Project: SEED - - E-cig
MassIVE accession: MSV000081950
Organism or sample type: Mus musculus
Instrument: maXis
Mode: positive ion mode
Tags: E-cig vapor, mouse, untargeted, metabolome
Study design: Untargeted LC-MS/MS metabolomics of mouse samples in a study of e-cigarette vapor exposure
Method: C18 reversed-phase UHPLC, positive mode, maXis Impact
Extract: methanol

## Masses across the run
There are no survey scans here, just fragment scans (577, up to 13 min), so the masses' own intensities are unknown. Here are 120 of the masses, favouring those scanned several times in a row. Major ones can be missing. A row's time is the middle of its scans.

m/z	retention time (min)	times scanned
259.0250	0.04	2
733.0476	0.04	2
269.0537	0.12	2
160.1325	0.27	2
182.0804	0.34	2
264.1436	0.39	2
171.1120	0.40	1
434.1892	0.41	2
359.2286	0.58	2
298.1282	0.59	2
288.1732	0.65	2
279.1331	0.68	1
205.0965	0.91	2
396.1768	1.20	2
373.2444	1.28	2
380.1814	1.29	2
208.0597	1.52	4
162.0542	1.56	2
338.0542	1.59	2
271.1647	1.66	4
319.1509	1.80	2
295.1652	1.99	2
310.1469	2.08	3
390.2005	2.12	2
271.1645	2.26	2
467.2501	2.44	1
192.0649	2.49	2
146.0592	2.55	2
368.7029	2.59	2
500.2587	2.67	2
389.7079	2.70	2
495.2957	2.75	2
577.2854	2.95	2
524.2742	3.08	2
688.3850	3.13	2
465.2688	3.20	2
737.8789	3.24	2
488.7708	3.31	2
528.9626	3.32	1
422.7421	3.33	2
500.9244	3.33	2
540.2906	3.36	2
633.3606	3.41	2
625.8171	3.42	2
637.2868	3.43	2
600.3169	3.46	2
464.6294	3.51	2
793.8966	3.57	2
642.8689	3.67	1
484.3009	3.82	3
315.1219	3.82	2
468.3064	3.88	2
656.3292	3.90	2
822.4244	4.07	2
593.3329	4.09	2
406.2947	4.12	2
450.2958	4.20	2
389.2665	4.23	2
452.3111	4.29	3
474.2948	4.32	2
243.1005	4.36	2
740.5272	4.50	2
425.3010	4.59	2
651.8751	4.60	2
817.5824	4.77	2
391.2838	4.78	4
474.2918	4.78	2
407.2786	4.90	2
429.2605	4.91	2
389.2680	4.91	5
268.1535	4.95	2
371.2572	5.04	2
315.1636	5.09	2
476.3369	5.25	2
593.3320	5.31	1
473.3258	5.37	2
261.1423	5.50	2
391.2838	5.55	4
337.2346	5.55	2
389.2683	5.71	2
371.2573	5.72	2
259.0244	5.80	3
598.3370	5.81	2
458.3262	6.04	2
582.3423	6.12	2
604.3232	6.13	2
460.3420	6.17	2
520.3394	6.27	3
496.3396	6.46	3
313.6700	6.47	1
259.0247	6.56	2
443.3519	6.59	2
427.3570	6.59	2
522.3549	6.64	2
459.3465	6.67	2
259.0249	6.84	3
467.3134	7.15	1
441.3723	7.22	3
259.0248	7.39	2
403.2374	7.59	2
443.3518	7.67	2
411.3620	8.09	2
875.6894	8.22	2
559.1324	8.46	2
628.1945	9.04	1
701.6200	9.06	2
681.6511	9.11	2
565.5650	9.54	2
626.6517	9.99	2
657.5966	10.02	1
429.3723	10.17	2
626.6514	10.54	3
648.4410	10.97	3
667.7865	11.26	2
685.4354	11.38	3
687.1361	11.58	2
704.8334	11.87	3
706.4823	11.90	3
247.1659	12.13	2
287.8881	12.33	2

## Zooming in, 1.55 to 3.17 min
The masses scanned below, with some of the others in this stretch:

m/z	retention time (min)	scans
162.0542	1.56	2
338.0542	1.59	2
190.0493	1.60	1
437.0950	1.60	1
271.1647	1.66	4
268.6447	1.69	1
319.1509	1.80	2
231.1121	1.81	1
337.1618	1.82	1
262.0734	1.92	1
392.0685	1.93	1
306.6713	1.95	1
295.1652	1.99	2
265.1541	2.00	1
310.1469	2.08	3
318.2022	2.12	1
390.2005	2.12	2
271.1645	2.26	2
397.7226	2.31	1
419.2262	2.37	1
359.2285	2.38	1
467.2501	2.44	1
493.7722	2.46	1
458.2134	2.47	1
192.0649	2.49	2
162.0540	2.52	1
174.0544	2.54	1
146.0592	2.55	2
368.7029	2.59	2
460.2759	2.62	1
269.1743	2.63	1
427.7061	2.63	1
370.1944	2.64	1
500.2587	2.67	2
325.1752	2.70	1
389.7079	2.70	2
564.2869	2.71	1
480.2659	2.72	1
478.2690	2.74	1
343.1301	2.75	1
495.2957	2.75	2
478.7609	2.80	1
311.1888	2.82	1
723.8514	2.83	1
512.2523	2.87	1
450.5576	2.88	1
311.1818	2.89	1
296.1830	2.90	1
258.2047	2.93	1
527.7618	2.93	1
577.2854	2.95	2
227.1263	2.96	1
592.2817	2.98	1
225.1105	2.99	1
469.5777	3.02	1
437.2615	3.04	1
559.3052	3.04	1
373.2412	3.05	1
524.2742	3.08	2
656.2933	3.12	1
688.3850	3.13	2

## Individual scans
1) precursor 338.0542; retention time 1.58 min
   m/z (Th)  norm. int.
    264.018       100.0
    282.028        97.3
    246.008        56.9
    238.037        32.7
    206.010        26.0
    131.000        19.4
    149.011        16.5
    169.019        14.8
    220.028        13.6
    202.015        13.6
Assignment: Unknown.

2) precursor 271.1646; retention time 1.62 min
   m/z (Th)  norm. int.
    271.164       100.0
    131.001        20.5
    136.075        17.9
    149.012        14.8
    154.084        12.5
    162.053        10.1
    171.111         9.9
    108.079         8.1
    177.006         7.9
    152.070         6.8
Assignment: Tentative composition C13H23N2O4+. A better scan would help confirm this.

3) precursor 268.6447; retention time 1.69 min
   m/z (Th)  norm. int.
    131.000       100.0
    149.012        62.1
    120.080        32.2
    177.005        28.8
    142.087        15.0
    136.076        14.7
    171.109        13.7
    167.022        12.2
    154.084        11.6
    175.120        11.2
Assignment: No annotation.

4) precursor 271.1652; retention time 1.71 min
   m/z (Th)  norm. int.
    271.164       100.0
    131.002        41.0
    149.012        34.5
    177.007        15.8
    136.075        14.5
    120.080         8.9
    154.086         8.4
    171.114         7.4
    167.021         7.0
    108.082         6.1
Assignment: Tentative composition C13H23N2O4+. A better scan would help confirm this.

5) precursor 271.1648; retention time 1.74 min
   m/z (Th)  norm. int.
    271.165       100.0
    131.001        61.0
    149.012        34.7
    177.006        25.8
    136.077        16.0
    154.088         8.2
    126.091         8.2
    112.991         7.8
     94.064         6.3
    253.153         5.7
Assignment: Tentative composition C13H23N2O4+. A better scan would help confirm this.

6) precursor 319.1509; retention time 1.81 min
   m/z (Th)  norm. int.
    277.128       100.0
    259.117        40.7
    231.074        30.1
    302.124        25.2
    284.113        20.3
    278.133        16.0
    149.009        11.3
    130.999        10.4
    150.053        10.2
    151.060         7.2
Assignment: Tentative composition C14H19N6O3+.
Peaks:
m/z 302.124 C14H16N5O3+ (loss of NH3)
m/z 284.113 C14H14N5O2+ (loss of H2O + NH3)
m/z 277.128 C13H17N4O3+ (loss of CH2N2)
m/z 259.117 C13H15N4O2+ (loss of CH4N2O)
m/z 231.074 C12H11N2O3+ (loss of C2H8N4)
m/z 151.060 C6H7N4O+
m/z 150.053 C6H6N4O+•

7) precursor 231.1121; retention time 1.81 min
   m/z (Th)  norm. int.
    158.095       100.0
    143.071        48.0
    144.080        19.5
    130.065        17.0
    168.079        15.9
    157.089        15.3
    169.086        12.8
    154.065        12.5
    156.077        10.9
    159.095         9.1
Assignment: Tentative composition C13H15N2O2+. Another ion of the same compound would help confirm this.
Peaks:
m/z 158.095 C11H12N+ (loss of C2H3NO2)
m/z 154.065 C11H8N+ (loss of C2H7NO2)
m/z 144.080 C10H10N+ (loss of C3H5NO2)
m/z 143.071 C10H9N+•
m/z 130.065 C9H8N+

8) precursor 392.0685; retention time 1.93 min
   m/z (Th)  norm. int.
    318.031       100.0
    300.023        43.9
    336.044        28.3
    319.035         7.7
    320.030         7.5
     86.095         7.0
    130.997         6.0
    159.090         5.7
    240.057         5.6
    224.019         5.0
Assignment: Tentative formulas, best first: C14H13F3N3O7+ 0.30.

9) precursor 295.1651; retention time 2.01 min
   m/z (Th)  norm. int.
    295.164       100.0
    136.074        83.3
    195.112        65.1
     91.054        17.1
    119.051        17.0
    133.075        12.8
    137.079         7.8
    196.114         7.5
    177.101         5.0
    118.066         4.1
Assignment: C15H23N2O4+; most likely C15H22N2O4 as [M+H]+. No structure assigned. Likely class: Carboxylic acids and derivatives.
Structure candidates for C15H22N2O4 [M+H]+, most likely first:
H-Tyr-Ile-OH, CCC(C)C(NC(=O)C(N)Cc1ccc(O)cc1)C(=O)O: 0.15
H-Tyr-Leu-OH, CC(C)CC(NC(=O)C(N)Cc1ccc(O)cc1)C(=O)O: 0.09
something else: 0.76
Peaks:
m/z 295.164 C15H23N2O4+ precursor
m/z 195.112 C10H15N2O2+
m/z 177.101 C10H13N2O+
m/z 136.074 C8H10NO+
m/z 133.075 C8H9N2+
m/z 91.054 C7H7+

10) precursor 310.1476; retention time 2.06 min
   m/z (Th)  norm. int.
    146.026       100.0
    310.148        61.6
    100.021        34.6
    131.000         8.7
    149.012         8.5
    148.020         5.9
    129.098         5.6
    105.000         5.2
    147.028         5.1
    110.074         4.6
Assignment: Tentative formulas, best first: C16H24NO3S+ 0.12.

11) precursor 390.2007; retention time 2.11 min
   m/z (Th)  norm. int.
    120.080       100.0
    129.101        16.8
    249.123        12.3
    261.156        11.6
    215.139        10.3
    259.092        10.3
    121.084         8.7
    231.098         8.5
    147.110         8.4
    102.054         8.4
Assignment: Tentative formulas, best first: C20H28N3O5+ 0.18. Mass differences fit C5H7NO3 to 261.156. Low-mass fragments fit 120.080 C8H10N+, 102.054 C4H8NO2+. Commonly read as 120.080 (phenylalanine immonium), though other structures fit.

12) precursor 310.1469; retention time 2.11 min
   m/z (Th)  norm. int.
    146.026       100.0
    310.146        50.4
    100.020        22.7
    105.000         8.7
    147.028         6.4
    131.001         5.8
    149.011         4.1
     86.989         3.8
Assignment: Tentative formulas, best first: C16H24NO3S+ 0.83. The first would be C16H23NO3S as [M+H]+. Under C16H24NO3S+: assigned ions: 146.026 C5H8NO2S+, 105.000 C3H5O2S+, 100.020 C4H6NS+.

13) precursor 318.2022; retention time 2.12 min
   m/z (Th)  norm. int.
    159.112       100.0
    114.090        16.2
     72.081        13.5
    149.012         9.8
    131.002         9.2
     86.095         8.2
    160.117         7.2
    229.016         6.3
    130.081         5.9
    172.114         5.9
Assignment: Tentative composition C14H28N3O5+. The call may need more than this one scan.
Structure candidates for C14H27N3O5 [M+H]+, most likely first:
Leu-Ser-Val, CC(C)CC(N)C(=O)NC(CO)C(=O)NC(C(=O)O)C(C)C: 0.09
Ser-Leu-Val, CC(C)CC(NC(=O)C(N)CO)C(=O)NC(C(=O)O)C(C)C: 0.03
something else: 0.88
Peaks:
m/z 159.112 C7H15N2O2+
m/z 114.090 C6H12NO+
m/z 72.081 C4H10N+

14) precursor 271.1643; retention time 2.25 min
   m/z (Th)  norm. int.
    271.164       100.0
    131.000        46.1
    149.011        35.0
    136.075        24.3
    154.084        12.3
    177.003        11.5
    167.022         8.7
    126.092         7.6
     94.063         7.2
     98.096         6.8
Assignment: Tentative composition C13H23N2O4+. A better scan would help confirm this.

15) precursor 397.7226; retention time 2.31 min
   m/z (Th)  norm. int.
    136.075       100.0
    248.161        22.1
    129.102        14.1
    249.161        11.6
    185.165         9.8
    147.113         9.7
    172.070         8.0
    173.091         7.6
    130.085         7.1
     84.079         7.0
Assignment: Low-mass fragments fit 173.091 C7H13N2O3+, 172.070 C6H10N3O3+, 136.075 C8H10NO+, 129.102 C6H13N2O+. Commonly read as 136.075 (tyrosine immonium), though other structures fit.

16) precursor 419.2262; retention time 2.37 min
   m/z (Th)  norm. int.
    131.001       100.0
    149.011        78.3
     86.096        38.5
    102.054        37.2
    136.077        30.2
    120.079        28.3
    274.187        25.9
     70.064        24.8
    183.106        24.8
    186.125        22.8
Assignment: Low-mass fragments fit 102.054 C4H8NO2+, 86.096 C5H12N+, 70.064 C4H8N+. Commonly read as 86.096 (leucine or isoleucine immonium), 70.064 (proline immonium), though other structures fit.

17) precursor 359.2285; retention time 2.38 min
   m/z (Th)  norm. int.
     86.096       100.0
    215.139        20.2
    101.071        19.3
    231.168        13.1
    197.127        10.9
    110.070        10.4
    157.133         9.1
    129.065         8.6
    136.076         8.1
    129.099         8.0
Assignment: C16H31N4O5+; most likely C16H30N4O5 as [M+H]+. No structure assigned.
Structure candidates for C16H30N4O5 [M+H]+, most likely first:
Gln-Leu-Val, CC(C)CC(NC(=O)C(N)CCC(N)=O)C(=O)NC(C(=O)O)C(C)C: 0.04
CC(C)CC(NC(=O)C(C)NC(=O)CN)C(=O)NC(C(=O)O)C(C)C (in silico): 0.04
Gln-Ile-Val, CCC(C)C(NC(=O)C(N)CCC(N)=O)C(=O)NC(C(=O)O)C(C)C: 0.04
something else: 0.88
Peaks:
m/z 231.168 C11H23N2O3+
m/z 215.139 C13H17N3+•
m/z 197.127 C10H17N2O2+
m/z 157.133 C8H17N2O+
m/z 136.076 C8H10NO+
m/z 129.065 C5H9N2O2+
m/z 110.070 C5H8N3+
m/z 101.071 C4H9N2O+
m/z 86.096 C5H12N+

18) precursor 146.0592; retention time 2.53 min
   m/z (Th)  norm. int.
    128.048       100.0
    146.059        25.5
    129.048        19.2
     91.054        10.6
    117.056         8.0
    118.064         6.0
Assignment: Ion formula C9H8NO+; adduct and structure open. Likely class: Isoquinolines and derivatives. Possibly formed in the source.
Peaks:
m/z 146.059 C9H8NO+ precursor
m/z 128.048 C9H6N+ (loss of H2O)
m/z 118.064 C8H8N+ (loss of CO)
m/z 91.054 C7H7+ (loss of C2HNO)

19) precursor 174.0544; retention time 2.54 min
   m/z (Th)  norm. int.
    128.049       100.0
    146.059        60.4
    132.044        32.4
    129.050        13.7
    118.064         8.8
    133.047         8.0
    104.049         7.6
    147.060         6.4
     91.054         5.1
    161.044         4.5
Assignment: Ion formula C10H8NO2+; adduct and structure open.
Peaks:
m/z 146.059 C9H8NO+ (loss of CO)
m/z 132.044 C8H6NO+ (loss of C2H2O)
m/z 128.049 C9H6N+ (loss of CH2O2)
m/z 118.064 C8H8N+ (loss of C2O2)
m/z 104.049 C7H6N+ (loss of C3H2O2)
m/z 91.054 C7H7+ (loss of C3HNO2)

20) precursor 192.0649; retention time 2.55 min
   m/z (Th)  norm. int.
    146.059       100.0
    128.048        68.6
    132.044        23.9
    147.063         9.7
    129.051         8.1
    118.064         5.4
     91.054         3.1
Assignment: (2-oxo-2,3-dihydro-1H-indol-3-yl)acetic acid, C10H9NO3, [M+H]+, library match (level 2). SMILES O=C(O)CC1C(O)=Nc2ccccc21 Ambiguous: 2-oxo-1,2,3,4-tetrahydroquinoline-4-carboxylic acid (O=C1CC(C(=O)O)c2ccccc2N1) fits too.
Peaks:
m/z 146.059 C9H8NO+ (loss of CH2O2)
m/z 132.044 C8H6NO+ (loss of C2H4O2)
m/z 128.048 C9H6N+ (loss of CH2O2 + H2O)
m/z 118.064 C8H8N+ (loss of C2H2O3)
m/z 91.054 C7H7+

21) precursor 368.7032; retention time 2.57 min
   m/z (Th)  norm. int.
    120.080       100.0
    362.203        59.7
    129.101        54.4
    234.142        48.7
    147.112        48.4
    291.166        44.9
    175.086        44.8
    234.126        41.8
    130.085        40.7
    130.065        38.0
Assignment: Low-mass fragments fit 147.112 C6H15N2O2+, 120.080 C8H10N+. Commonly read as 120.080 (phenylalanine immonium), though other structures fit.

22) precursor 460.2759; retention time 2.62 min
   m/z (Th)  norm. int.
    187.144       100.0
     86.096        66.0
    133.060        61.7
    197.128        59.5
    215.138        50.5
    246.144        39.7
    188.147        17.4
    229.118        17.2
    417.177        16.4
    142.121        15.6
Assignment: C20H38N5O7+; most likely C20H37N5O7 as [M+H]+. No structure assigned.
Peaks:
m/z 246.144 C10H20N3O4+
m/z 229.118 C10H17N2O4+
m/z 215.138 C10H19N2O3+
m/z 197.128 C10H17N2O2+
m/z 133.060 C4H9N2O3+
m/z 86.096 C5H12N+

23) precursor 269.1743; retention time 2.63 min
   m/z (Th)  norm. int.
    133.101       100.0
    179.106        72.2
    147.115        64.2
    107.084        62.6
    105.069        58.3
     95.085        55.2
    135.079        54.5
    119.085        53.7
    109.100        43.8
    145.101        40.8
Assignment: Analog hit: artemisinin | CC1CCC2C(C)C(=O)OC3OC4(C)CCC1C32OO4 | [M+H]+ | delta -13.9793 | +H2 -O. 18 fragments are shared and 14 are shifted. Formula C15H24O4, [M+H]+. Treat the relationship as a lead only.
Peaks:
m/z 179.106 C11H15O2+ (loss of C4H10O2)
m/z 147.115 C11H15+
m/z 145.101 C11H13+
m/z 135.079 C9H11O+
m/z 133.101 C10H13+
m/z 119.085 C9H11+
m/z 109.100 C8H13+
m/z 107.084 C8H11+
m/z 105.069 C8H9+
m/z 95.085 C7H11+

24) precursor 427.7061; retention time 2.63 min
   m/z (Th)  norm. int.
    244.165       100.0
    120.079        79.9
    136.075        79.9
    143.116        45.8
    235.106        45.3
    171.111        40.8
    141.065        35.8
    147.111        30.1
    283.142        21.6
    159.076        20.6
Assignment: Low-mass fragments fit 147.111 C6H15N2O2+, 141.065 C6H9N2O2+, 120.079 C8H10N+. Commonly read as 120.079 (phenylalanine immonium), though other structures fit.

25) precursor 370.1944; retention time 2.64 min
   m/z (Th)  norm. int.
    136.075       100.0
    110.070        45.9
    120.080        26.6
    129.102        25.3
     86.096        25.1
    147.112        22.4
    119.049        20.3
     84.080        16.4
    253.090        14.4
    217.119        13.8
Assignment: Low-mass fragments fit 147.112 C6H15N2O2+, 136.075 C8H10NO+, 129.102 C6H13N2O+, 120.080 C8H10N+, 110.070 C5H8N3+, 86.096 C5H12N+, 84.080 C5H10N+. Commonly read as 136.075 (tyrosine immonium), 120.080 (phenylalanine immonium), 110.070 (histidine immonium), though other structures fit.

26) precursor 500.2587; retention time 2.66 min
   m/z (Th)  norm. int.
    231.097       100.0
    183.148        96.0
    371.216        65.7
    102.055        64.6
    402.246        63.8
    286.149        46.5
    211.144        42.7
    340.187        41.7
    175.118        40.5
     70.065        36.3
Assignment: Mass differences fit C5H7NO3 to 371.216. Low-mass fragments fit 102.055 C4H8NO2+, 70.065 C4H8N+. Commonly read as 70.065 (proline immonium), though other structures fit.

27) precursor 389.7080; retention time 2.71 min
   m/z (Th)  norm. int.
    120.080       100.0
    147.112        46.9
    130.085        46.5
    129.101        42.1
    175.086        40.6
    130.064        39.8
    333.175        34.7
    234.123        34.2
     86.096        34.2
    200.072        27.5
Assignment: Low-mass fragments fit 147.112 C6H15N2O2+, 130.064 C9H8N+, 120.080 C8H10N+, 86.096 C5H12N+. Commonly read as 130.064 (indole methylene), 120.080 (phenylalanine immonium), 86.096 (leucine or isoleucine immonium), though other structures fit.

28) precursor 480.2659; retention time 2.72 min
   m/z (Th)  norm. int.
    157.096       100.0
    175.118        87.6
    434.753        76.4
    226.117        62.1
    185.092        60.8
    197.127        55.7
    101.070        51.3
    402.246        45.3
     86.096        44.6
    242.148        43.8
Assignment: Low-mass fragments fit 101.070 C4H9N2O+, 86.096 C5H12N+. Commonly read as 86.096 (leucine or isoleucine immonium), though other structures fit.

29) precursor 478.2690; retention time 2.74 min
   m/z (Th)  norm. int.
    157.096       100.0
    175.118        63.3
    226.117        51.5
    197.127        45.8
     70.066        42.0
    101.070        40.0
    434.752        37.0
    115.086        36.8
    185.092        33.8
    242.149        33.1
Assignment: Tentative composition C28H36N3O4+. Another ion of the same compound would help confirm this.
Peaks:
m/z 242.149 C11H20N3O3+
m/z 226.117 C10H16N3O3+
m/z 197.127 C10H17N2O2+
m/z 185.092 C8H13N2O3+
m/z 157.096 C7H13N2O2+
m/z 115.086 C5H11N2O+
m/z 101.070 C4H9N2O+
m/z 70.066 C4H8N+

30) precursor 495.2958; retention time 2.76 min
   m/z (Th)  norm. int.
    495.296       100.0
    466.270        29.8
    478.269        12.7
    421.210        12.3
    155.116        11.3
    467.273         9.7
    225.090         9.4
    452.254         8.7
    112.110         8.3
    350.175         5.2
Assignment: C28H39N4O4+; most likely C28H38N4O4 as [M+H]+. No structure assigned. Likely class: Macrolactams.
Structure candidates for C28H38N4O4 [M+H]+, most likely first:
O=C1CC2NCCCNCCCCN(CCCN1)C(=O)CCc1ccc(O)c(c1)Oc1ccc2cc1 (in silico): 0.17
something else: 0.83
Peaks:
m/z 495.296 C28H39N4O4+ precursor
m/z 478.269 C28H36N3O4+ (loss of NH3)
m/z 421.210 C25H29N2O4+ (loss of C3H10N2)
m/z 350.175 C25H22N2+•
m/z 225.090 C15H13O2+
m/z 155.116 C8H15N2O+

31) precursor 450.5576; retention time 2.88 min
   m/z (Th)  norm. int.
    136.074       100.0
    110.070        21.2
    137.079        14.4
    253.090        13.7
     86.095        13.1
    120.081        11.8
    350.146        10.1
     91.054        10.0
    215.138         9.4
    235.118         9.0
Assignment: Low-mass fragments fit 120.081 C8H10N+, 110.070 C5H8N3+, 91.054 C7H7+, 86.095 C5H12N+. Commonly read as 110.070 (histidine immonium), though other structures fit.

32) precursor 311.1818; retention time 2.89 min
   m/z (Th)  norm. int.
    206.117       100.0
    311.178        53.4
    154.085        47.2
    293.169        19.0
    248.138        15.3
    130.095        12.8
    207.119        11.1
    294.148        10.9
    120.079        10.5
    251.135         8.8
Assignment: Mass differences fit H2O to 293.169.

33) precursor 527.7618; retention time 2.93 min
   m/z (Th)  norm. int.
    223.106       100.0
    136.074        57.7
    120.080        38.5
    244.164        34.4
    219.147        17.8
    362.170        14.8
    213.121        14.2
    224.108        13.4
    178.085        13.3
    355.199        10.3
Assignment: Low-mass fragments fit 120.080 C8H10N+. Commonly read as 120.080 (phenylalanine immonium), though other structures fit.

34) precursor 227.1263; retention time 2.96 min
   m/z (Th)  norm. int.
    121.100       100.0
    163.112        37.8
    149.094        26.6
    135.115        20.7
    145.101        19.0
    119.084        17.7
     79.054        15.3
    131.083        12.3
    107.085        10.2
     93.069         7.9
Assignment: C12H19O4+; most likely C12H18O4 as [M+H]+. No structure assigned.
Structure candidates for C12H18O4 [M+H]+, most likely first:
12-hydroxyjasmonic acid, O=C(O)CC1CCC(=O)C1CC=CCCO: 0.16
5-[4-(5-oxooxolan-2-yl)butyl]oxolan-2-one, O=C1CCC(CCCCC2CCC(=O)O2)O1: 0.10
3-(2-oxo-1-oxaspiro[4.5]decan-4-yl)propanoic acid, O=C(O)CCC1CC(=O)OC12CCCCC2: 0.03
something else: 0.71
Peaks:
m/z 163.112 C11H15O+ (loss of CH2O2 + H2O)
m/z 145.101 C11H13+
m/z 121.100 C9H13+
m/z 119.084 C9H11+
m/z 107.085 C8H11+
m/z 93.069 C7H9+
m/z 79.054 C6H7+

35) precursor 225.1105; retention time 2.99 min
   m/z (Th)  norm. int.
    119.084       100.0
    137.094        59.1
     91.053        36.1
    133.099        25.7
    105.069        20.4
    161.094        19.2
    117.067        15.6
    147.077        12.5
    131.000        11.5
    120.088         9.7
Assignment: Mass differences fit CH2O2 + H2O to 161.094. Low-mass fragments fit 119.084 C9H11+, 105.069 C8H9+, 91.053 C7H7+. Commonly read as 91.053 (benzyl or tropylium), though other structures fit.

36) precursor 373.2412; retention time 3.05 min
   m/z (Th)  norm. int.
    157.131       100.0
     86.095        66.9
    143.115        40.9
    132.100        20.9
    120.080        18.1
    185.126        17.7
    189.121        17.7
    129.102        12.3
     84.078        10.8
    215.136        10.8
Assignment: Low-mass fragments fit 129.102 C6H13N2O+, 120.080 C8H10N+, 86.095 C5H12N+. Commonly read as 120.080 (phenylalanine immonium), 86.095 (leucine or isoleucine immonium), though other structures fit.

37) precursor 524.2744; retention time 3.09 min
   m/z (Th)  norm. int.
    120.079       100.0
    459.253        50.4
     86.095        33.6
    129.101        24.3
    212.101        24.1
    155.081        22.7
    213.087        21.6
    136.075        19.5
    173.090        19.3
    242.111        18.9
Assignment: Low-mass fragments fit 173.090 C7H13N2O3+, 120.079 C8H10N+, 86.095 C5H12N+. Commonly read as 120.079 (phenylalanine immonium), 86.095 (leucine or isoleucine immonium), though other structures fit.

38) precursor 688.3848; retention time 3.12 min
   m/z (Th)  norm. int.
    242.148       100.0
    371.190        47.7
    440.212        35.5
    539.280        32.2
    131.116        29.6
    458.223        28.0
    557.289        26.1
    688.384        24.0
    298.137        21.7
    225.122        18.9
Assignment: C30H54N7O11+; most likely C30H53N7O11 as [M+H]+. No structure assigned.
Peaks:
m/z 688.384 C30H54N7O11+ precursor
m/z 458.223 C19H32N5O8+
m/z 298.137 C13H20N3O5+
m/z 242.148 C11H20N3O3+
m/z 225.122 C11H17N2O3+
m/z 131.116 C6H15N2O+

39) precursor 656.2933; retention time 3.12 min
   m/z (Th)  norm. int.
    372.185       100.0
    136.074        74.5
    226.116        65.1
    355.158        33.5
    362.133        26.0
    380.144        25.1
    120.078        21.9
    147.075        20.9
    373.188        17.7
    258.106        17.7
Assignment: Low-mass fragments fit 147.075 C5H11N2O3+.

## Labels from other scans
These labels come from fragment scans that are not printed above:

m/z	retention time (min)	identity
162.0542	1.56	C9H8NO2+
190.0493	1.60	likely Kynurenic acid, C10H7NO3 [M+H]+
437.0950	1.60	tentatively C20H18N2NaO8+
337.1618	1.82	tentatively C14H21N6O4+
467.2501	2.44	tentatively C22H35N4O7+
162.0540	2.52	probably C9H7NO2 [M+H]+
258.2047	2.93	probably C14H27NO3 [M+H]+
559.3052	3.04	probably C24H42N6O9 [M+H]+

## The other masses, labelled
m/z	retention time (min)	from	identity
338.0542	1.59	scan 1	unlabelled
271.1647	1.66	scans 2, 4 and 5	tentatively C13H23N2O4+
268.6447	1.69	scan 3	unlabelled
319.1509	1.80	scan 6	tentatively C14H19N6O3+
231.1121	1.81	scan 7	tentatively C13H15N2O2+
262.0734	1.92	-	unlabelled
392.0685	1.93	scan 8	unlabelled
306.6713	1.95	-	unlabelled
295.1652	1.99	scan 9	probably C15H22N2O4 [M+H]+
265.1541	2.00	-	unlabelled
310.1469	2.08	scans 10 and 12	unlabelled
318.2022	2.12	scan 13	tentatively C14H28N3O5+
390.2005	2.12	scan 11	unlabelled
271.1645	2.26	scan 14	tentatively C13H23N2O4+
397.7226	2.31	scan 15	unlabelled
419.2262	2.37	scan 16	unlabelled
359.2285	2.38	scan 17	probably C16H30N4O5 [M+H]+
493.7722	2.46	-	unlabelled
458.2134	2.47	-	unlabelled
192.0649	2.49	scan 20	putatively (2-oxo-2,3-dihydro-1H-indol-3-yl)acetic acid or an isomer, C10H9NO3 [M+H]+
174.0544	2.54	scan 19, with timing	probably [M+H-H2O]+ of the molecule that gives 192.0649 (putatively (2-oxo-2,3-dihydro-1H-indol-3-yl)acetic acid or an isomer)
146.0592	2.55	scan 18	C9H8NO+
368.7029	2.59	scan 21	unlabelled
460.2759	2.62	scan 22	probably C20H37N5O7 [M+H]+
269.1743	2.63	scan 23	probably C15H24O4 [M+H]+
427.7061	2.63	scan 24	unlabelled
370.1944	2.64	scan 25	unlabelled
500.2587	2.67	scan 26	unlabelled
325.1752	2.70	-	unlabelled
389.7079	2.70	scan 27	unlabelled
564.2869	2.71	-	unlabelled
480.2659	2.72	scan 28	unlabelled
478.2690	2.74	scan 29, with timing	probably [M+H-NH3]+ of the molecule that gives 495.2957 (C28H38N4O4)
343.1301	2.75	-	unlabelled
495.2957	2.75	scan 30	probably C28H38N4O4 [M+H]+
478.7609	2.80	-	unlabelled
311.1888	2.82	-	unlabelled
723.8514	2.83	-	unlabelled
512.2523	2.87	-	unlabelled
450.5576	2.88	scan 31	unlabelled
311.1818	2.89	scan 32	unlabelled
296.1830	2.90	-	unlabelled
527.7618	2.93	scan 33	unlabelled
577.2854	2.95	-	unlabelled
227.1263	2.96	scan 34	probably C12H18O4 [M+H]+
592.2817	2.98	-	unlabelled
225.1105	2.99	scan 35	unlabelled
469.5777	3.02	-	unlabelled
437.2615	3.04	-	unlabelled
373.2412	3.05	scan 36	unlabelled
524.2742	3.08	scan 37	unlabelled
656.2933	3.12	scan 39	unlabelled
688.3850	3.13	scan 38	probably C30H53N7O11 [M+H]+

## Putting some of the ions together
- At 2.49 min, 2 masses probably come from one molecule, putatively (2-oxo-2,3-dihydro-1H-indol-3-yl)acetic acid or an isomer (C10H9NO3): 192.0649 [M+H]+ and 174.0544 [M+H-H2O]+.
- At 2.75 min, 2 masses probably come from one molecule, C28H38N4O4: 495.2957 [M+H]+ and 478.2690 [M+H-NH3]+.